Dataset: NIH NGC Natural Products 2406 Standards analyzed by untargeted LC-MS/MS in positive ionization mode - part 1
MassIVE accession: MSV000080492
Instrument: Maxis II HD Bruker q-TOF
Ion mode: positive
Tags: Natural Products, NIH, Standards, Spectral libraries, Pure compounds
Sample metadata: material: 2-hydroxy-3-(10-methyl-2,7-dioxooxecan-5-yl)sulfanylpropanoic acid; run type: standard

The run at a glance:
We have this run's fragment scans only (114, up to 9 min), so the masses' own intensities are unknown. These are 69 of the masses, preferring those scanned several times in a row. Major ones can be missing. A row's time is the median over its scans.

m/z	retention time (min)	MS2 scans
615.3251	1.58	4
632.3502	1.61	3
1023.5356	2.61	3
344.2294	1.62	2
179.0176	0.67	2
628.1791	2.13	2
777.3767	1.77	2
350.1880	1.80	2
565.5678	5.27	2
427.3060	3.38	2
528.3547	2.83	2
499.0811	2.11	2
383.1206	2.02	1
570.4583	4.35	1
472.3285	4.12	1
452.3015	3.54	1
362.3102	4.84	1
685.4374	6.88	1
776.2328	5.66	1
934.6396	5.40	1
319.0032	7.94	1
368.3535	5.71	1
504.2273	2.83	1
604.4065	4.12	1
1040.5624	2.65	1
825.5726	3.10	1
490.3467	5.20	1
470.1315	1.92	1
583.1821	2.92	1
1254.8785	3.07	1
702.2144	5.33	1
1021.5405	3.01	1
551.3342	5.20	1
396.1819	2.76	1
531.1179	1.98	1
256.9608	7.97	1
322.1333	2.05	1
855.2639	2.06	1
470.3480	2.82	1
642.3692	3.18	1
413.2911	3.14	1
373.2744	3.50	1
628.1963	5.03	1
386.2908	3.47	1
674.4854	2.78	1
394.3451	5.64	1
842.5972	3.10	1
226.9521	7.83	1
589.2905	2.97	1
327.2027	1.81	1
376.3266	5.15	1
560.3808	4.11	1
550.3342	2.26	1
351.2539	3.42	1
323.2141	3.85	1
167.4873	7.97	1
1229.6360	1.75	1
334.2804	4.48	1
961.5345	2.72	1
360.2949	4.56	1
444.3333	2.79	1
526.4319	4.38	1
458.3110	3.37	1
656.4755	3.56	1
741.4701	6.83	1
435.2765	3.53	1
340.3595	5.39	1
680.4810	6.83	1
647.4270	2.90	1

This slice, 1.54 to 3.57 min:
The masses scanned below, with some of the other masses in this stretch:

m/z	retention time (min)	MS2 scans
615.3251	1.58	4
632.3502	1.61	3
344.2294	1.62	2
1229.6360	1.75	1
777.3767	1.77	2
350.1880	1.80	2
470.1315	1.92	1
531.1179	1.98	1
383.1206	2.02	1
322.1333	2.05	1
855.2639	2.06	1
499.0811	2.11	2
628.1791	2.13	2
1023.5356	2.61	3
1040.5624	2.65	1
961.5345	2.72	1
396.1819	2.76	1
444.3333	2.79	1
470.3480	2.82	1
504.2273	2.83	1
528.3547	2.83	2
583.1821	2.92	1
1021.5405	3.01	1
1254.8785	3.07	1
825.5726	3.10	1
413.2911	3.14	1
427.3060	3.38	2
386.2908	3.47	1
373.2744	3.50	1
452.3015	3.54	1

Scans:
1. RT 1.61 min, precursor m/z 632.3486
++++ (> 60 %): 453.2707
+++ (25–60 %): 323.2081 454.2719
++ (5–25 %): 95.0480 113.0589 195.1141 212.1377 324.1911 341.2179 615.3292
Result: Best ion formula, uncertain: C28H50N5O11+.
Peak formulas, by exact mass: m/z 95.0480 C6H7O+; m/z 113.0589 C6H9O2+; m/z 195.1141 C10H15N2O2+; m/z 615.3292 C28H47N4O11+

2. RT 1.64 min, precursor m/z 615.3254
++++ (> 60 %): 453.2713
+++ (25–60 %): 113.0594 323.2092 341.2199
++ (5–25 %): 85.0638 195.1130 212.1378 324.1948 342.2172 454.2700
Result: [M+H]+ of C28H46N4O11; a weak lead is CC(=CC(=O)NCCCC1NC(=O)C(CCCNC(=O)C=C(C)CCOC2OC(CO)C(O)C(O)C2O)NC1=O)CCO or something close to it. Class: Fatty Acyls.
Peak formulas, by exact mass: m/z 85.0638 C5H9O+; m/z 113.0594 C6H9O2+; m/z 195.1130 C10H15N2O2+; m/z 212.1378 C10H18N3O2+; m/z 342.2172 C20H28N3O2+; m/z 453.2713 C22H37N4O6+

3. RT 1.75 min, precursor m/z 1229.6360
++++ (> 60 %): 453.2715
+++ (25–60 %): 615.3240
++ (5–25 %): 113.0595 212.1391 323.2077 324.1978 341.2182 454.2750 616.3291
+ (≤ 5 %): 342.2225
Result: [2M+H]+ of C28H46N4O11; a weak lead is CC(=CC(=O)NCCCC1NC(=O)C(CCCNC(=O)C=C(C)CCOC2OC(CO)C(O)C(O)C2O)NC1=O)CCO or something close to it. This ion alone may not settle the call.
Peak formulas, by exact mass: m/z 113.0595 C6H9O2+; m/z 212.1391 C10H18N3O2+

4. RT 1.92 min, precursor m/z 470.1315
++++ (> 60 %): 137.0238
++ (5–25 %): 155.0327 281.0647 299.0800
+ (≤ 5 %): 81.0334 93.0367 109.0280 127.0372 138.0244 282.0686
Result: Likely O=C(OCC1OC(OC(=O)c2ccc(O)c(O)c2)C(O)C(O)C1O)c1ccc(O)c(O)c1 or a close isomer (C20H20O12, [M+NH4]+). Class: Benzene and substituted derivatives.
Peak formulas, by exact mass: m/z 81.0334 C5H5O+; m/z 109.0280 C6H5O2+; m/z 137.0238 C7H5O3+; m/z 155.0327 C7H7O4+; m/z 281.0647 C13H13O7+

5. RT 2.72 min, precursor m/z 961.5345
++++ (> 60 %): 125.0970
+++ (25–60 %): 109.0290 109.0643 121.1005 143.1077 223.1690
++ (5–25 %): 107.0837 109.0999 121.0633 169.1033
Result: Best ion formula, uncertain: C48H81O19+.
Peak formulas, by exact mass: m/z 107.0837 C8H11+; m/z 109.0290 C6H5O2+; m/z 109.0643 C7H9O+; m/z 109.0999 C8H13+; m/z 121.0633 C8H9O+; m/z 121.1005 C9H13+; m/z 125.0970 C8H13O+; m/z 143.1077 C8H15O2+; m/z 223.1690 C14H23O2+

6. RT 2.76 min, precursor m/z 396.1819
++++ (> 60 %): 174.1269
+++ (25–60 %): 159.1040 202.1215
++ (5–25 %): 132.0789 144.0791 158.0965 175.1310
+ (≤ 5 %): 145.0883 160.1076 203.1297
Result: Best ion formula, uncertain: C23H26NO5+.
Peak formulas, by exact mass: m/z 144.0791 C10H10N+; m/z 158.0965 C11H12N+; m/z 174.1269 C12H16N+; m/z 202.1215 C13H16NO+; m/z 203.1297 C10H19O4+
Ranked candidates for C23H25NO5 [M+H]+: COc1cc(C=CC(=O)OC(C(=O)N2CCCCC2)c2ccccc2)ccc1O (44%); none of these (56%)

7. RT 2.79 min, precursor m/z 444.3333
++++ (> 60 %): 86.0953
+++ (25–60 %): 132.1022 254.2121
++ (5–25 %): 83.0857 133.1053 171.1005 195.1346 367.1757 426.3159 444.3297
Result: Best ion formula, uncertain: C24H46NO6+.
Peak formulas, by exact mass: m/z 83.0857 C6H11+; m/z 86.0953 C5H12N+; m/z 132.1022 C6H14NO2+; m/z 171.1005 C9H15O3+; m/z 254.2121 C15H28NO2+; m/z 444.3297 C24H46NO6+ precursor

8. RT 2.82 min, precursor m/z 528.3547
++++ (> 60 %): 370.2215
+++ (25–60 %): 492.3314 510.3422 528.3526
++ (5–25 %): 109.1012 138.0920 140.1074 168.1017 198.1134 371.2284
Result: Best ion formula, uncertain: C28H50NO8+. This ion alone may not settle the call.
Peak formulas, by exact mass: m/z 109.1012 C8H13+; m/z 138.0920 C8H12NO+; m/z 140.1074 C8H14NO+; m/z 168.1017 C9H14NO2+; m/z 198.1134 C10H16NO3+; m/z 370.2215 C19H32NO6+; m/z 492.3314 C28H46NO6+; m/z 510.3422 C28H48NO7+; m/z 528.3526 C28H50NO8+ precursor

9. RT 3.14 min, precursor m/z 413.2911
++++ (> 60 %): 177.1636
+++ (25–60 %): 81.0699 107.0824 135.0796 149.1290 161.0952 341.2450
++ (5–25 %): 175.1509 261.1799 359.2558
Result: Best ion formula, uncertain: C23H41O6+. Some main peaks are unassigned, so the spectrum may be mixed.

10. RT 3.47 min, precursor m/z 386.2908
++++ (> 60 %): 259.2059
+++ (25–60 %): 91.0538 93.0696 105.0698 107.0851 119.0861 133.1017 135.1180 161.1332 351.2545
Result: A weak lead: MG 18:3;O, C21H36O5, [M+NH4]+.
Peak formulas, by exact mass: m/z 91.0538 C7H7+; m/z 93.0696 C7H9+; m/z 105.0698 C8H9+; m/z 107.0851 C8H11+; m/z 119.0861 C9H11+; m/z 133.1017 C10H13+; m/z 135.1180 C10H15+; m/z 161.1332 C12H17+; m/z 259.2059 C18H27O+; m/z 351.2545 C21H35O4+

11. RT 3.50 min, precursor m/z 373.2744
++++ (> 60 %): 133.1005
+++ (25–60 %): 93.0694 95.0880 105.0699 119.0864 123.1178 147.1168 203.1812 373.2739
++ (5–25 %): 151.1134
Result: Best ion formula, uncertain: C24H37O3+.
Peak formulas, by exact mass: m/z 93.0694 C7H9+; m/z 105.0699 C8H9+; m/z 119.0864 C9H11+; m/z 123.1178 C9H15+; m/z 133.1005 C10H13+; m/z 147.1168 C11H15+; m/z 151.1134 C10H15O+; m/z 203.1812 C15H23+; m/z 373.2739 C24H37O3+ precursor

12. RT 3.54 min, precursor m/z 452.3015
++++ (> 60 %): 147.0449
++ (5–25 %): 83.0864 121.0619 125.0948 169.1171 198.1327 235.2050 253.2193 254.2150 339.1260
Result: Best ion formula, uncertain: C25H42NO6+.
Peak formulas, by exact mass: m/z 83.0864 C6H11+; m/z 125.0948 C8H13O+; m/z 147.0449 C9H7O2+; m/z 235.2050 C16H27O+

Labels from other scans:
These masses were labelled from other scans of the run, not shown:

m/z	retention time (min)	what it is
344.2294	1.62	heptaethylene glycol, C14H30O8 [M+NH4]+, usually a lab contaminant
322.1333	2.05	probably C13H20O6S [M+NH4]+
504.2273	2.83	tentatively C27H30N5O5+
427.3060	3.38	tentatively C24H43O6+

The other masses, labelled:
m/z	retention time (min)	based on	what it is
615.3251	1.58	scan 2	tentatively CC(=CC(=O)NCCCC1NC(=O)C(CCCNC(=O)C=C(C)CCOC2OC(CO)C(O)C(O)C2O)NC1=O)CCO or an isomer, C28H46N4O11 [M+H]+
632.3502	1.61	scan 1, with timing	probably [M+NH4]+ of the molecule that gives 615.3251 (C28H46N4O11)
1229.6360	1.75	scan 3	tentatively CC(=CC(=O)NCCCC1NC(=O)C(CCCNC(=O)C=C(C)CCOC2OC(CO)C(O)C(O)C2O)NC1=O)CCO or an isomer, C28H46N4O11 [2M+H]+
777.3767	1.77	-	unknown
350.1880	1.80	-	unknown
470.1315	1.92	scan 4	likely O=C(OCC1OC(OC(=O)c2ccc(O)c(O)c2)C(O)C(O)C1O)c1ccc(O)c(O)c1 or an isomer, C20H20O12 [M+NH4]+
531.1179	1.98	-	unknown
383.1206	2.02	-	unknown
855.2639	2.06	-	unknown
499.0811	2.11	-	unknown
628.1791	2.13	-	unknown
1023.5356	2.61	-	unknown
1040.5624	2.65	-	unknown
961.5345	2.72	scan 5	tentatively C48H81O19+
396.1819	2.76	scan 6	tentatively C23H26NO5+
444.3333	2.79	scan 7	tentatively C24H46NO6+
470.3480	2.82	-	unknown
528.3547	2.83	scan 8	tentatively C28H50NO8+
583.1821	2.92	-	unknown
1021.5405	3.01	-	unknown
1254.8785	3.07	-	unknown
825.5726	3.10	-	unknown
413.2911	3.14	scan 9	tentatively C23H41O6+ (the spectrum may be mixed)
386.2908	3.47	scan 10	tentatively MG 18:3;O, C21H36O5 [M+NH4]+
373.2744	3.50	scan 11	tentatively C24H37O3+
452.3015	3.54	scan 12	tentatively C25H42NO6+

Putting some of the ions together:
- At 1.58 min, 2 masses probably come from one molecule, tentatively CC(=CC(=O)NCCCC1NC(=O)C(CCCNC(=O)C=C(C)CCOC2OC(CO)C(O)C(O)C2O)NC1=O)CCO or an isomer (C28H46N4O11): 615.3251 [M+H]+ and 632.3502 [M+NH4]+.